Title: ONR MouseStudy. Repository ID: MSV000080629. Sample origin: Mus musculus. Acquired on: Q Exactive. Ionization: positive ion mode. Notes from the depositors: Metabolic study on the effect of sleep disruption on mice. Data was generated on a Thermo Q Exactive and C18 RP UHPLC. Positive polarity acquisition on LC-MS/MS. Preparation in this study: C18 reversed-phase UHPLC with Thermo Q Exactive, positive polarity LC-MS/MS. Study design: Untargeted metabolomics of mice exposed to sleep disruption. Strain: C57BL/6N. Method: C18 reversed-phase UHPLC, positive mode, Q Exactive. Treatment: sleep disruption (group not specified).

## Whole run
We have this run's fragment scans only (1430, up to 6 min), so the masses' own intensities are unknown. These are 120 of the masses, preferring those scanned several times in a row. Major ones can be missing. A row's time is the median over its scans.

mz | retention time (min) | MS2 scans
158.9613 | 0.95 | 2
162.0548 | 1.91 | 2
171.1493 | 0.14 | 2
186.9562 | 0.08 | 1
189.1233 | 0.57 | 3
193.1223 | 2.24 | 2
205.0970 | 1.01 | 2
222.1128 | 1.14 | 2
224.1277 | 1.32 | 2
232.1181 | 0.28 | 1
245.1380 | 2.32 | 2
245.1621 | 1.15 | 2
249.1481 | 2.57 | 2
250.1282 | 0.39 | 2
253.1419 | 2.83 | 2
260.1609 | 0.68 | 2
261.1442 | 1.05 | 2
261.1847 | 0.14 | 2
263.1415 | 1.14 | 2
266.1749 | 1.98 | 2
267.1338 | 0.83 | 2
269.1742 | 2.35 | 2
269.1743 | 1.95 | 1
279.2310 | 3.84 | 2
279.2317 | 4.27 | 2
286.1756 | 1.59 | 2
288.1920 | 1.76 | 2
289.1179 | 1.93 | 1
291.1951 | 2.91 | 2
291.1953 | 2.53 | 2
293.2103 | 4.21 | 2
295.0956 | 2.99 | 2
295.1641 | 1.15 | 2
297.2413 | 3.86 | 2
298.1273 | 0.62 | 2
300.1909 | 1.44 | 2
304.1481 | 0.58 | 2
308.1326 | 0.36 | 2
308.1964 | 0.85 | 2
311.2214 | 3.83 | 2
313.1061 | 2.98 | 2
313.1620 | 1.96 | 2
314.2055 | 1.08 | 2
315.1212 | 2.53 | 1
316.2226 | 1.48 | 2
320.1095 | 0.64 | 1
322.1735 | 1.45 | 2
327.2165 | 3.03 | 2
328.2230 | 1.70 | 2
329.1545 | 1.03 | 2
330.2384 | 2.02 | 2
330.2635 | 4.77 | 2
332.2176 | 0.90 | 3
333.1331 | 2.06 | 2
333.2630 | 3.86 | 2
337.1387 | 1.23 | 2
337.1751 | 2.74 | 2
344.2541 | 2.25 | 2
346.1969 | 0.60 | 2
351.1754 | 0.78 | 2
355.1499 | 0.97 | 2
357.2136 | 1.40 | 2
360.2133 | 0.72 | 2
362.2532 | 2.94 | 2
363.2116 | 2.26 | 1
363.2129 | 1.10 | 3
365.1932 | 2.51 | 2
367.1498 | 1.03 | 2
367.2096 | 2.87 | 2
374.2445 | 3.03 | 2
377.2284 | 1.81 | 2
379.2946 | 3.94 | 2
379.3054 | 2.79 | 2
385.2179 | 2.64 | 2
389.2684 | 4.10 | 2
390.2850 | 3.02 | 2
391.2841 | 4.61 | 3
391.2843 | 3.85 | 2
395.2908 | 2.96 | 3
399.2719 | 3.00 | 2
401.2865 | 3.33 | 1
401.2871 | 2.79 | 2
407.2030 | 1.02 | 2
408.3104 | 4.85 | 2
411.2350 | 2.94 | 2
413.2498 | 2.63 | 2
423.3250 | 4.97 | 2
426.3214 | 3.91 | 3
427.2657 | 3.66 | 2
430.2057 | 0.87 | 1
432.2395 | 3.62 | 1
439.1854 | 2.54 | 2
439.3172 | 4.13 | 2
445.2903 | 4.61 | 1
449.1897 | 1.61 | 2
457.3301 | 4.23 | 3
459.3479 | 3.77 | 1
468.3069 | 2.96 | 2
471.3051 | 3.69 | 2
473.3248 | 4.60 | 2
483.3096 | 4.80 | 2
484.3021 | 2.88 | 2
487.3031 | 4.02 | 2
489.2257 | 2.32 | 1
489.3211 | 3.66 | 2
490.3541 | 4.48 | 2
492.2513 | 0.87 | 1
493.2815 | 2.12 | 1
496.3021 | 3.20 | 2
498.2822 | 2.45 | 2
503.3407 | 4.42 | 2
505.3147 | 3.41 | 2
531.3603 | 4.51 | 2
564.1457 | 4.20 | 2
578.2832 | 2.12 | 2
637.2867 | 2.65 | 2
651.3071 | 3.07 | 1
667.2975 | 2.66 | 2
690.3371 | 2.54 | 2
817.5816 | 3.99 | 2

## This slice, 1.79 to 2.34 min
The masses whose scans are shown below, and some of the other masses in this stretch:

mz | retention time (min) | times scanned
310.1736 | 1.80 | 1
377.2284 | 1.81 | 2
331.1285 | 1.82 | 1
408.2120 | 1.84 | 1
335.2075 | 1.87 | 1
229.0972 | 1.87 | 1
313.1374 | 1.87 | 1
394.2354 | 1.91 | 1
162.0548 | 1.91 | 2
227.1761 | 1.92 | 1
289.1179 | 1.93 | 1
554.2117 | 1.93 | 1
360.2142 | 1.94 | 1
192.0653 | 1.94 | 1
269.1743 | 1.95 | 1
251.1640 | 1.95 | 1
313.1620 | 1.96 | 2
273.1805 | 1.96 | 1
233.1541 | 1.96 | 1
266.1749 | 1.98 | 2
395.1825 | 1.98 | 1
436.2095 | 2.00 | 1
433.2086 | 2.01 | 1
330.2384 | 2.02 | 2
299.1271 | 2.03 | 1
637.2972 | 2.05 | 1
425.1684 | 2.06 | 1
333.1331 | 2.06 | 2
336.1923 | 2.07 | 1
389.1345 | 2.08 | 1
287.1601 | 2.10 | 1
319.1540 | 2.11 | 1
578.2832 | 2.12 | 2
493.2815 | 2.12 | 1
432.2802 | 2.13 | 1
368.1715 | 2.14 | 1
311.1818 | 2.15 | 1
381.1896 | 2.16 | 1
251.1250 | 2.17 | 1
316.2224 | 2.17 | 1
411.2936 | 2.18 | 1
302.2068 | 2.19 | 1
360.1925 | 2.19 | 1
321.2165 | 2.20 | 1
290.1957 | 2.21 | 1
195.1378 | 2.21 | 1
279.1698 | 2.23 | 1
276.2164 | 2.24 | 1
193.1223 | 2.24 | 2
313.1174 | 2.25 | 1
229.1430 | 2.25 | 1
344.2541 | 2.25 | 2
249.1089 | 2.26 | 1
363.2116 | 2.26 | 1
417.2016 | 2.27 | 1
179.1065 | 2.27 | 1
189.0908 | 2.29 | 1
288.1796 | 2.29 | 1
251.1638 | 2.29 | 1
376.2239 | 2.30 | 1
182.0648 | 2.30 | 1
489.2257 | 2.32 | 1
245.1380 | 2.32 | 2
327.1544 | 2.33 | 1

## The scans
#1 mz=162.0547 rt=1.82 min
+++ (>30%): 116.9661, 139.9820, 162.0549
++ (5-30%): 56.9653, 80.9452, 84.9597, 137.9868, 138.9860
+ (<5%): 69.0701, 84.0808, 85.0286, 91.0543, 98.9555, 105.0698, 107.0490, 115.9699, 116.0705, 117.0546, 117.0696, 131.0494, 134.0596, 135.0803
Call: Tentative composition C9H8NO2+. This scan alone may not settle the call. Much of the strong signal is not assigned to this ion.

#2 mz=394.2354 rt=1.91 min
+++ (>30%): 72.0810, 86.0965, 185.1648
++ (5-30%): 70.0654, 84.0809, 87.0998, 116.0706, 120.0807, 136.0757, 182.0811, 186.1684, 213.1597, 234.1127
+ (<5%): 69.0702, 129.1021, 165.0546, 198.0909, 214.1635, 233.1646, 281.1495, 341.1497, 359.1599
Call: C20H32N3O5+; most likely C20H31N3O5 as [M+H]+. No structure assigned. (p = 0.99). Class: Polypeptides.
Candidates for C20H31N3O5 [M+H]+, with the chance of each: Ile-Val-Tyr, CCC(C)C(N)C(=O)NC(C(=O)NC(Cc1ccc(O)cc1)C(=O)O)C(C)C, p=6%; Val-Ile-Tyr, CCC(C)C(NC(=O)C(N)C(C)C)C(=O)NC(Cc1ccc(O)cc1)C(=O)O, p=5%; other, p=89%
Annotated peaks: 70.0654: C4H8N+; 72.0810: C4H10N+; 84.0809: C5H10N+; 86.0965: C5H12N+; 116.0706: C5H10NO2+; 120.0807: C8H10N+; 129.1021: C6H13N2O+; 136.0757: C8H10NO+; 182.0811: C9H12NO3+; 185.1648: C10H21N2O+; 213.1597: C11H21N2O2+; 234.1127: C13H16NO3+

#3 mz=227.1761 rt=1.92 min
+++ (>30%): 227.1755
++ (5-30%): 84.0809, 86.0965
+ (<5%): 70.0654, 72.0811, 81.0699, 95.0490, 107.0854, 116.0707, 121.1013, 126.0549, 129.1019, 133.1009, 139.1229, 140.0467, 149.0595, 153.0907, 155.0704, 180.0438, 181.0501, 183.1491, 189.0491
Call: Tentative composition C12H23N2O2+. May be an in-source fragment. (p = 0.80).
Annotated peaks: 70.0654: C4H8N+; 72.0811: C4H10N+; 81.0699: C6H9+; 84.0809: C5H10N+; 86.0965: C5H12N+; 95.0490: C6H7O+; 107.0854: C8H11+; 116.0707: C5H10NO2+; 126.0549: C6H8NO2+; 129.1019: C6H13N2O+ (loss of C6H10O); 133.1009: C10H13+; 139.1229: C8H15N2+ (loss of C4H8O2); 153.0907: C9H13O2+ (loss of C3H10N2); 183.1491: C10H19N2O+ (loss of C2H4O); 227.1755: C12H23N2O2+ (precursor)

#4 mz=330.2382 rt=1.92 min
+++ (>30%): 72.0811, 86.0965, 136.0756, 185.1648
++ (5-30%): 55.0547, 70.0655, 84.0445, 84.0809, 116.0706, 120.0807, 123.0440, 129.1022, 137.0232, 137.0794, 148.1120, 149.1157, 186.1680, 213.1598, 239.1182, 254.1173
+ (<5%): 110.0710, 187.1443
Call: C16H32N3O4+; most likely C16H31N3O4 as [M+H]+. No structure assigned. (p = 0.95).
Candidates for C16H31N3O4 [M+H]+, with the chance of each: Leu-Val-Val, CC(C)CC(N)C(=O)NC(C(=O)NC(C(=O)O)C(C)C)C(C)C, p=11%; Ile-Val-Val, CCC(C)C(N)C(=O)NC(C(=O)NC(C(=O)O)C(C)C)C(C)C, p=5%; Val-Ile-Val, CCC(C)C(NC(=O)C(N)C(C)C)C(=O)NC(C(=O)O)C(C)C, p=5%; Val-Leu-Val, CC(C)CC(NC(=O)C(N)C(C)C)C(=O)NC(C(=O)O)C(C)C, p=3%; other, p=76%
Annotated peaks: 55.0547: C4H7+; 70.0655: C4H8N+; 72.0811: C4H10N+; 84.0445: C4H6NO+; 84.0809: C5H10N+; 86.0965: C5H12N+; 110.0710: C5H8N3+; 116.0706: C5H10NO2+; 120.0807: C8H10N+; 123.0440: C7H7O2+; 129.1022: C6H13N2O+; 136.0756: C8H10NO+; 137.0232: C7H5O3+; 148.1120: C10H14N+; 185.1648: C10H21N2O+; 187.1443: C9H19N2O2+; 213.1598: C11H21N2O2+

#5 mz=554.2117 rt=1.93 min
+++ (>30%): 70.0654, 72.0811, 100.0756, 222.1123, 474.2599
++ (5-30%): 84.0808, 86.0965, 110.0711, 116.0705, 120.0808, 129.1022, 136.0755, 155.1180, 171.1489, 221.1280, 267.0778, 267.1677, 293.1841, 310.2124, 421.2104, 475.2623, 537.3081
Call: Small ions: 155.1180 C8H15N2O+, 120.0808 C8H10N+, 116.0705 C5H10NO2+, 110.0711 C5H8N3+, 86.0965 C5H12N+, 84.0808 C5H10N+, 72.0811 C4H10N+, 70.0654 C4H8N+. Often a marker: 86.0965 (leucine or isoleucine immonium), 84.0808 (lysine or pipecolate immonium), 70.0654 (proline immonium); isomers are possible. No confident formula. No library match.

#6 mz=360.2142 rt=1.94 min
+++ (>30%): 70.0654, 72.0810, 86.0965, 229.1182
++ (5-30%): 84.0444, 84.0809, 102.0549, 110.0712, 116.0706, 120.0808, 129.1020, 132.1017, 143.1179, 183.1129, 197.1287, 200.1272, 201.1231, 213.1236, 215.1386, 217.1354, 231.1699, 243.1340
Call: Tentative composition C16H30N3O6+. This scan alone may not settle the call. (p = 0.73).
Candidates for C16H29N3O6 [M+H]+, with the chance of each: Glu-Ile-Val, CCC(C)C(NC(=O)C(N)CCC(=O)O)C(=O)NC(C(=O)O)C(C)C, p=22%; Glu-Leu-Val, CC(C)CC(NC(=O)C(N)CCC(=O)O)C(=O)NC(C(=O)O)C(C)C, p=5%; other, p=73%
Annotated peaks: 70.0654: C4H8N+; 72.0810: C4H10N+; 84.0444: C4H6NO+; 84.0809: C5H10N+; 86.0965: C5H12N+; 102.0549: C4H8NO2+; 110.0712: C5H8N3+; 116.0706: C5H10NO2+; 120.0808: C8H10N+; 129.1020: C6H13N2O+; 132.1017: C6H14NO2+; 143.1179: C7H15N2O+; 183.1129: C9H15N2O2+; 197.1287: C10H17N2O2+; 200.1272: C10H18NO3+; 201.1231: C9H17N2O3+; 213.1236: C10H17N2O3+; 215.1386: C10H19N2O3+; 229.1182: C10H17N2O4+; 231.1699: C11H23N2O3+; 243.1340: C11H19N2O4+

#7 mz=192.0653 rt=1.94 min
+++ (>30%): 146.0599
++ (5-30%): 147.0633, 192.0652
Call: [M+H]+ of C10H9NO3; best candidate, uncertain: 5-hydroxyindole-3-acetic acid, O=C(O)Cc1c[nH]c2ccc(O)cc12. (p = 0.52).
Candidates for C10H9NO3 [M+H]+, with the chance of each: 5-hydroxyindole-3-acetic acid, O=C(O)Cc1c[nH]c2ccc(O)cc12, p=52%; (2-oxo-2,3-dihydro-1H-indol-3-yl)acetic acid, O=C(O)CC1C(O)=Nc2ccccc21, p=4%; other, p=44%
Annotated peaks: 146.0599: C9H8NO+ (loss of CH2O2); 192.0652: C10H10NO3+ (precursor)

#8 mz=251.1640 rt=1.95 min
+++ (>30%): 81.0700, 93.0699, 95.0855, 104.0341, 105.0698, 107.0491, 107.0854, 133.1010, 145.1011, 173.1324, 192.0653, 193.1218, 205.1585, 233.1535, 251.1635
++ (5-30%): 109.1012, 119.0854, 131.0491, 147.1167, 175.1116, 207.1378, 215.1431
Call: Mass differences fit H2O to 233.1535, 2 H2O to 215.1431, CH2O2 to 205.1585. Small ions: 173.1324 C13H17+, 147.1167 C11H15+, 145.1011 C11H13+, 133.1010 C10H13+, 119.0854 C9H11+, 109.1012 C8H13+, 107.0854 C8H11+, 105.0698 C8H9+, 95.0855 C7H11+, 93.0699 C7H9+, 81.0700 C6H9+. No confident formula. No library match.

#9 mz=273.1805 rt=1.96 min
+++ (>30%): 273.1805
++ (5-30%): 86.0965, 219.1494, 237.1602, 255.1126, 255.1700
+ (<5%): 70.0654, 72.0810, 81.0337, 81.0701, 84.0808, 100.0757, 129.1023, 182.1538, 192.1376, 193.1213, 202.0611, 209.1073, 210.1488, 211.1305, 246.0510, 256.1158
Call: Tentative composition C13H25N2O4+. This scan alone may not settle the call. (p = 0.76).
Annotated peaks: 70.0654: C4H8N+; 72.0810: C4H10N+; 81.0337: C5H5O+; 81.0701: C6H9+; 84.0808: C5H10N+; 86.0965: C5H12N+; 100.0757: C5H10NO+; 129.1023: C6H13N2O+; 182.1538: C11H20NO+ (loss of C2H5NO3); 192.1376: C12H18NO+; 193.1213: C12H17O2+; 210.1488: C12H20NO2+ (loss of CH5NO2); 219.1494: C13H19N2O+ (loss of 3 H2O); 237.1602: C13H21N2O2+ (loss of 2 H2O); 255.1700: C13H23N2O3+ (loss of H2O); 273.1805: C13H25N2O4+ (precursor)

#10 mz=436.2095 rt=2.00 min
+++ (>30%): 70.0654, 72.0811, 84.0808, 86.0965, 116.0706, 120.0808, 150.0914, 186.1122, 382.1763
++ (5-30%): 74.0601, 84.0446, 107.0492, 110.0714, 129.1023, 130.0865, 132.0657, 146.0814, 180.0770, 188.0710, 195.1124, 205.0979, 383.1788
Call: Small ions: 150.0914 C9H12NO+, 146.0814 C6H12NO3+, 132.0657 C5H10NO3+, 130.0865 C6H12NO2+, 129.1023 C6H13N2O+, 120.0808 C8H10N+, 116.0706 C5H10NO2+, 86.0965 C5H12N+, 84.0808 C5H10N+, 84.0446 C4H6NO+, 74.0601 C3H8NO+, 72.0811 C4H10N+, 70.0654 C4H8N+. Often a marker: 120.0808 (phenylalanine immonium), 86.0965 (leucine or isoleucine immonium), 84.0808 (lysine or pipecolate immonium); isomers are possible. No confident formula. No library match.

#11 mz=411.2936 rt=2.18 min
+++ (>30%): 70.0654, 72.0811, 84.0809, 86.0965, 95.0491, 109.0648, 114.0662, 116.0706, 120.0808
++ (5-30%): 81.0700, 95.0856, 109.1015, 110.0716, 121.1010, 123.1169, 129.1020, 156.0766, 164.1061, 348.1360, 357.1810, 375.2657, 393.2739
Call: Small ions: 156.0766 C6H10N3O2+, 123.1169 C9H15+, 120.0808 C8H10N+, 116.0706 C5H10NO2+, 109.1015 C8H13+, 95.0856 C7H11+, 86.0965 C5H12N+, 84.0809 C5H10N+, 81.0700 C6H9+, 72.0811 C4H10N+, 70.0654 C4H8N+. Often a marker: 120.0808 (phenylalanine immonium), 86.0965 (leucine or isoleucine immonium), 84.0809 (lysine or pipecolate immonium); isomers are possible. No confident formula. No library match.

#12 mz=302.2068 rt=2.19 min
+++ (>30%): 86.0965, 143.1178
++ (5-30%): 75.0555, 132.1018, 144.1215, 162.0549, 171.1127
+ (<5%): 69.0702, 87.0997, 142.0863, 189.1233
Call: C14H28N3O4+; most likely C14H27N3O4 as [M+H]+. No structure assigned. (p = 0.99).
Candidates for C14H27N3O4 [M+H]+, with the chance of each: Gly-Ile-Ile, CCC(C)C(NC(=O)C(NC(=O)CN)C(C)CC)C(=O)O, p=17%; Gly-Leu-Ile, CCC(C)C(NC(=O)C(CC(C)C)NC(=O)CN)C(=O)O, p=5%; Gly-Ile-Leu, CCC(C)C(NC(=O)CN)C(=O)NC(CC(C)C)C(=O)O, p=4%; other, p=74%
Annotated peaks: 75.0555: C2H7N2O+; 86.0965: C5H12N+; 132.1018: C6H14NO2+; 143.1178: C7H15N2O+; 162.0549: C9H8NO2+; 171.1127: C8H15N2O2+

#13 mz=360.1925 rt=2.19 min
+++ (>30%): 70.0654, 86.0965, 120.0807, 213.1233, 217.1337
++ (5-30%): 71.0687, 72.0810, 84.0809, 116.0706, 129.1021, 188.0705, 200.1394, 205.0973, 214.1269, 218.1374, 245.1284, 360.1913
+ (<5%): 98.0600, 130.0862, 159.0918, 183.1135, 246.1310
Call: [M+H]+ of C19H25N3O4; a weak lead is Phe-Pro-Pro, NC(Cc1ccccc1)C(=O)N1CCCC1C(=O)N1CCCC1C(=O)O or something close to it. (p = 0.69). Class: Polypeptides.
Annotated peaks: 70.0654: C4H8N+; 72.0810: C4H10N+; 84.0809: C5H10N+; 86.0965: C5H12N+; 116.0706: C5H10NO2+; 120.0807: C8H10N+; 129.1021: C6H13N2O+; 159.0918: C10H11N2+; 183.1135: C9H15N2O2+; 188.0705: C11H10NO2+; 200.1394: C9H18N3O2+; 205.0973: C11H13N2O2+; 213.1233: C10H17N2O3+; 217.1337: C13H17N2O+; 245.1284: C14H17N2O2+; 360.1913: C19H26N3O4+ (precursor)

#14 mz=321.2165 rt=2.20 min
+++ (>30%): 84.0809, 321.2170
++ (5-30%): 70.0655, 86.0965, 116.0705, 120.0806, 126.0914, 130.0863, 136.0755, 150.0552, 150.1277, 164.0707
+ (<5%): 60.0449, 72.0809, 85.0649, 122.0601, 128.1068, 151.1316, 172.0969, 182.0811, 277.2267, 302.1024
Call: C18H29N2O3+; most likely C18H28N2O3 as [M+H]+. No structure assigned. (p = 0.71).
Annotated peaks: 60.0449: C2H6NO+; 70.0655: C4H8N+; 72.0809: C4H10N+; 84.0809: C5H10N+; 85.0649: C5H9O+; 86.0965: C5H12N+; 116.0705: C5H10NO2+; 120.0806: C8H10N+; 122.0601: C7H8NO+; 126.0914: C7H12NO+; 128.1068: C7H14NO+; 130.0863: C6H12NO2+; 136.0755: C8H10NO+; 150.0552: C8H8NO2+; 150.1277: C10H16N+; 164.0707: C9H10NO2+; 172.0969: C8H14NO3+; 182.0811: C9H12NO3+; 277.2267: C17H29N2O+ (loss of CO2); 321.2170: C18H29N2O3+ (precursor)

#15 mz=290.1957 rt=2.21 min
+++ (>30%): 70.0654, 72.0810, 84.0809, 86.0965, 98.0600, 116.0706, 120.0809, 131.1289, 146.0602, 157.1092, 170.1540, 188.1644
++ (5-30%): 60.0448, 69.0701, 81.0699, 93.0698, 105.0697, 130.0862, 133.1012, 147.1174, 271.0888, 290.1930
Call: Tentative composition C14H28NO5+. Another ion of the same compound would help confirm this. (p = 0.74).
Annotated peaks: 60.0448: C2H6NO+; 69.0701: C5H9+; 70.0654: C4H8N+; 72.0810: C4H10N+; 81.0699: C6H9+; 84.0809: C5H10N+; 86.0965: C5H12N+; 93.0698: C7H9+; 98.0600: C5H8NO+; 105.0697: C8H9+; 116.0706: C5H10NO2+; 120.0809: C8H10N+; 130.0862: C6H12NO2+; 133.1012: C10H13+; 146.0602: C9H8NO+; 147.1174: C11H15+; 170.1540: C10H20NO+; 188.1644: C10H22NO2+; 290.1930: C14H28NO5+ (precursor)

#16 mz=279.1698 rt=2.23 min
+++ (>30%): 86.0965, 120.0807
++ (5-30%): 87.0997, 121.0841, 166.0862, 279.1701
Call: [M+H]+ of C15H22N2O3; a weak lead is H-Leu-Phe-OH, CC(C)CC(N)C(=O)NC(Cc1ccccc1)C(=O)O or something close to it. (p = 0.53). Class: Carboxylic acids and derivatives.
Annotated peaks: 86.0965: C5H12N+; 120.0807: C8H10N+; 166.0862: C9H12NO2+; 279.1701: C15H23N2O3+ (precursor)

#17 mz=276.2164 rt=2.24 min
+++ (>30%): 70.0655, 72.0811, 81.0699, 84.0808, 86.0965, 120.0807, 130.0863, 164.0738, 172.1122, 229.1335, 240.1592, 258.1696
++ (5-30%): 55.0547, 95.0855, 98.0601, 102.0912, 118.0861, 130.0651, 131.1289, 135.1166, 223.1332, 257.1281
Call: C14H30NO4+; most likely C14H29NO4 as [M+H]+. No structure assigned. This scan alone may not settle the call. (p = 0.72).
Annotated peaks: 55.0547: C4H7+; 70.0655: C4H8N+; 72.0811: C4H10N+; 81.0699: C6H9+; 84.0808: C5H10N+; 86.0965: C5H12N+; 95.0855: C7H11+; 98.0601: C5H8NO+; 102.0912: C5H12NO+; 118.0861: C5H12NO2+; 120.0807: C8H10N+; 130.0863: C6H12NO2+; 135.1166: C10H15+

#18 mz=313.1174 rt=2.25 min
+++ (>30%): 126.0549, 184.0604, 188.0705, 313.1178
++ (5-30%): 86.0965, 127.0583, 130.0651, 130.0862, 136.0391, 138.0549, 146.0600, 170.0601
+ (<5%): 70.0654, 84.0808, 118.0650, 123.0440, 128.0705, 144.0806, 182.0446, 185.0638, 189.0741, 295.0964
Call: [M+H]+ of C17H16N2O4; best candidate, uncertain: Calipyridone C, Cc1cc(O)cc(=O)n1C(Cc1c[nH]c2ccccc12)C(=O)O. (p = 0.51).
Candidates for C17H16N2O4 [M+H]+, with the chance of each: Calipyridone C, Cc1cc(O)cc(=O)n1C(Cc1c[nH]c2ccccc12)C(=O)O, p=51%; 2-(2,6-dihydroxyanilino)-3-(1H-indol-3-yl)propanoic acid, O=C(O)C(Cc1c[nH]c2ccccc12)Nc1c(O)cccc1O, p=3%; other, p=46%
Annotated peaks: 70.0654: C4H8N+; 126.0549: C6H8NO2+; 130.0651: C9H8N+; 136.0391: C7H6NO2+; 138.0549: C7H8NO2+; 144.0806: C10H10N+; 146.0600: C9H8NO+; 170.0601: C11H8NO+; 184.0604: C8H10NO4+; 188.0705: C11H10NO2+; 313.1178: C17H17N2O4+ (precursor)

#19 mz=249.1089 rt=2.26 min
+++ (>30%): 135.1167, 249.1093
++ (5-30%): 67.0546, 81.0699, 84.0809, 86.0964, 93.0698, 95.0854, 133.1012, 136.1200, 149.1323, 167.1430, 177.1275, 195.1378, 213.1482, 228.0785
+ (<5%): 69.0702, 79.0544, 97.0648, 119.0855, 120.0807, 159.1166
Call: Small ions: 149.1323 C11H17+, 135.1167 C10H15+, 133.1012 C10H13+, 119.0855 C9H11+, 95.0854 C7H11+, 93.0698 C7H9+, 86.0964 C5H12N+, 84.0809 C5H10N+, 81.0699 C6H9+, 79.0544 C6H7+, 69.0702 C5H9+, 67.0546 C5H7+. Often a marker: 84.0809 (lysine or pipecolate immonium); isomers are possible. No confident formula. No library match.

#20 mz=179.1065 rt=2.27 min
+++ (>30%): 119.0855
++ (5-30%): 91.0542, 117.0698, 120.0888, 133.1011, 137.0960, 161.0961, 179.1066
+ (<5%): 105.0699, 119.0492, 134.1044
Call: C11H15O2+; most likely C11H14O2 as [M+H]+. No structure assigned. (p = 0.79).
Annotated peaks: 91.0542: C7H7+ (loss of C4H8O2); 105.0699: C8H9+ (loss of C3H6O2); 117.0698: C9H9+ (loss of C2H6O2); 119.0492: C8H7O+ (loss of C3H8O); 119.0855: C9H11+ (loss of C2H4O2); 133.1011: C10H13+ (loss of CH2O2); 137.0960: C9H13O+ (loss of C2H2O); 161.0961: C11H13O+ (loss of H2O); 179.1066: C11H15O2+ (precursor)

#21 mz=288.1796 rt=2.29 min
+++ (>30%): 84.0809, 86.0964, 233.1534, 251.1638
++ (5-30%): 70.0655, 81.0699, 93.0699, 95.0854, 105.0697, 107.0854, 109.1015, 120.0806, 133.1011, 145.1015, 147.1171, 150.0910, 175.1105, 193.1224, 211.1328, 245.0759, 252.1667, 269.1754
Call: Tentative composition C14H26NO5+. (p = 0.78).
Annotated peaks: 81.0699: C6H9+; 93.0699: C7H9+; 95.0854: C7H11+; 105.0697: C8H9+; 107.0854: C8H11+; 109.1015: C8H13+; 133.1011: C10H13+; 145.1015: C11H13+; 147.1171: C11H15+; 150.0910: C9H12NO+; 193.1224: C12H17O2+; 211.1328: C12H19O3+ (loss of C2H7NO2)

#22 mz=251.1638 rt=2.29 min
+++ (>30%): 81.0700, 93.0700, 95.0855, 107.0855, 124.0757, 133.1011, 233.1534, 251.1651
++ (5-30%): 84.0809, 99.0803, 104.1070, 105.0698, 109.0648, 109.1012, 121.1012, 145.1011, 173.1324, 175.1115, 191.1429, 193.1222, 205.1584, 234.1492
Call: Mass differences fit H2O to 233.1534, CH2O2 to 205.1584, C2H4O2 to 191.1429. Small ions: 173.1324 C13H17+, 145.1011 C11H13+, 133.1011 C10H13+, 109.1012 C8H13+, 107.0855 C8H11+, 105.0698 C8H9+, 104.1070 C5H14NO+, 95.0855 C7H11+, 93.0700 C7H9+, 84.0809 C5H10N+, 81.0700 C6H9+. Often a marker: 104.1070 (choline), 84.0809 (lysine or pipecolate immonium); isomers are possible. No confident formula. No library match.

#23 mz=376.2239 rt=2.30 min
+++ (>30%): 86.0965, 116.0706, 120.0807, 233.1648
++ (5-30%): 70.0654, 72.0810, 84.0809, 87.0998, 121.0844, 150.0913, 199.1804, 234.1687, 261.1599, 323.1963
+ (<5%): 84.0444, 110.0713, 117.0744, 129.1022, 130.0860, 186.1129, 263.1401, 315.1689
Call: [M+H]+ of C20H29N3O4; a weak lead is Leu-Phe-Pro, CC(C)CC(N)C(=O)NC(Cc1ccccc1)C(=O)N1CCCC1C(=O)O or something close to it. (p = 0.52).
Candidates for C20H29N3O4 [M+H]+, with the chance of each: Leu-Phe-Pro, CC(C)CC(N)C(=O)NC(Cc1ccccc1)C(=O)N1CCCC1C(=O)O, p=25%; Ile-Phe-Pro, CCC(C)C(N)C(=O)NC(Cc1ccccc1)C(=O)N1CCCC1C(=O)O, p=9%; Phe-Leu-Pro, CC(C)CC(NC(=O)C(N)Cc1ccccc1)C(=O)N1CCCC1C(=O)O, p=4%; Phe-Ile-Pro, CCC(C)C(NC(=O)C(N)Cc1ccccc1)C(=O)N1CCCC1C(=O)O, p=4%; other, p=58%
Annotated peaks: 70.0654: C4H8N+; 72.0810: C4H10N+; 84.0809: C5H10N+; 86.0965: C5H12N+; 116.0706: C5H10NO2+; 120.0807: C8H10N+; 129.1022: C6H13N2O+; 150.0913: C9H12NO+; 186.1129: C9H16NO3+; 199.1804: C11H23N2O+; 233.1648: C14H21N2O+; 261.1599: C15H21N2O2+; 323.1963: C17H27N2O4+ (loss of C3H3N)

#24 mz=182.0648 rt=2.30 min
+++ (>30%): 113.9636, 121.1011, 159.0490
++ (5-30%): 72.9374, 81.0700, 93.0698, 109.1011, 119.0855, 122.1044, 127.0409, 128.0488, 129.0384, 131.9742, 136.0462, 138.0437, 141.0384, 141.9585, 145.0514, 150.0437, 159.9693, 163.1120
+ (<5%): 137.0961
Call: Small ions: 119.0855 C9H11+, 93.0698 C7H9+, 81.0700 C6H9+. No confident formula. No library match.

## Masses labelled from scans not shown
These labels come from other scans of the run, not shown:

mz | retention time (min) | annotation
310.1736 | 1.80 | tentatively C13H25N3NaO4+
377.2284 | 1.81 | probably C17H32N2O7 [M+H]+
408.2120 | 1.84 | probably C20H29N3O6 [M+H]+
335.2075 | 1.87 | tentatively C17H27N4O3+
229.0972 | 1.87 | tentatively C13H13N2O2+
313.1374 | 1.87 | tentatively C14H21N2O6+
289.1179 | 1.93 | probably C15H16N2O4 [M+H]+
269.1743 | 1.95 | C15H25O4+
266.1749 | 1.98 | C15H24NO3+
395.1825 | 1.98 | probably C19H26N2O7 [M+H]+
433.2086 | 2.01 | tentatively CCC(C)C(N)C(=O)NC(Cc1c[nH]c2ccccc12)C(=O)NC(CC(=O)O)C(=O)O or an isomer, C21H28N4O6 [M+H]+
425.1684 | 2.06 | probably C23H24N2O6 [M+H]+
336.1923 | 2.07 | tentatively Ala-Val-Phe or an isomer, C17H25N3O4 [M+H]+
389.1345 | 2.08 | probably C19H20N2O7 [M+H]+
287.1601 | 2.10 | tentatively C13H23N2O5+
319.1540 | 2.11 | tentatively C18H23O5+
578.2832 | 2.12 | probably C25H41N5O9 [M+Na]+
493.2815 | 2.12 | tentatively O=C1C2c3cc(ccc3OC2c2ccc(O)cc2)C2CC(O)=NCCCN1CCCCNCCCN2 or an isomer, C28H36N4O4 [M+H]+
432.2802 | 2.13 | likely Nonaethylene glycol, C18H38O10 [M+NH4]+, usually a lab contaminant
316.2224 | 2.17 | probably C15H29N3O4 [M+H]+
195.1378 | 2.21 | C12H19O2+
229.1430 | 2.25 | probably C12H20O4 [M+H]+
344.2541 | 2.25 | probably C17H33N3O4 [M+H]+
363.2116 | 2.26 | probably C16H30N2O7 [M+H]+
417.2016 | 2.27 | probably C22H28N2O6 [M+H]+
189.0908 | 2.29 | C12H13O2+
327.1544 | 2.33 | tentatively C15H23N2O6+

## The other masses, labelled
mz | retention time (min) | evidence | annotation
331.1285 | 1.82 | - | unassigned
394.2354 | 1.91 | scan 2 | probably C20H31N3O5 [M+H]+
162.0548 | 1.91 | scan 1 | tentatively C9H8NO2+ (the spectrum may be mixed)
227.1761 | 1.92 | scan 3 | tentatively C12H23N2O2+
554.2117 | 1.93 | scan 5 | unassigned
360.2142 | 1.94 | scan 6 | tentatively C16H30N3O6+
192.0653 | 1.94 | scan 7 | tentatively 5-hydroxyindole-3-acetic acid, C10H9NO3 [M+H]+
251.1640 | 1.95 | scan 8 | unassigned
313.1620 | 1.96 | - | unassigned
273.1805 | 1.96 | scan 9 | tentatively C13H25N2O4+
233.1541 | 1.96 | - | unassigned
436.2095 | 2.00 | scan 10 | unassigned
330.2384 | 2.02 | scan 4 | probably C16H31N3O4 [M+H]+
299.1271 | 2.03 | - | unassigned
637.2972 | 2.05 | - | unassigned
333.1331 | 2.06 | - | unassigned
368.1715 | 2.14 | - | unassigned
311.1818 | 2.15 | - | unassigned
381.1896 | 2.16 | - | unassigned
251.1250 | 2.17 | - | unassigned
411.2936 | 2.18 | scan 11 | unassigned
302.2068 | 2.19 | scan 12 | probably C14H27N3O4 [M+H]+
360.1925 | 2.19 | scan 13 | tentatively Phe-Pro-Pro or an isomer, C19H25N3O4 [M+H]+
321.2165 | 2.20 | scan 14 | probably C18H28N2O3 [M+H]+
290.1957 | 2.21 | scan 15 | tentatively C14H28NO5+
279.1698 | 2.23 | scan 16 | tentatively H-Leu-Phe-OH or an isomer, C15H22N2O3 [M+H]+
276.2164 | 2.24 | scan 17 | probably C14H29NO4 [M+H]+
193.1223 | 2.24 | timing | probably [M+H-2H2O]+ of the molecule that gives 229.1430 (C12H20O4)
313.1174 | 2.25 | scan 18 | tentatively Calipyridone C, C17H16N2O4 [M+H]+
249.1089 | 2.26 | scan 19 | unassigned
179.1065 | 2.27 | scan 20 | probably C11H14O2 [M+H]+
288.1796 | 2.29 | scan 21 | tentatively C14H26NO5+
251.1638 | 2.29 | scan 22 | unassigned
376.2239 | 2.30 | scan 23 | tentatively Leu-Phe-Pro or an isomer, C20H29N3O4 [M+H]+
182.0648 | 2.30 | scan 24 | unassigned
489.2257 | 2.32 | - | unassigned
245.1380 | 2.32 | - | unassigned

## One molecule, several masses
- At 2.25 min, 2 masses probably come from one molecule, C12H20O4: 229.1430 [M+H]+ and 193.1223 [M+H-2H2O]+.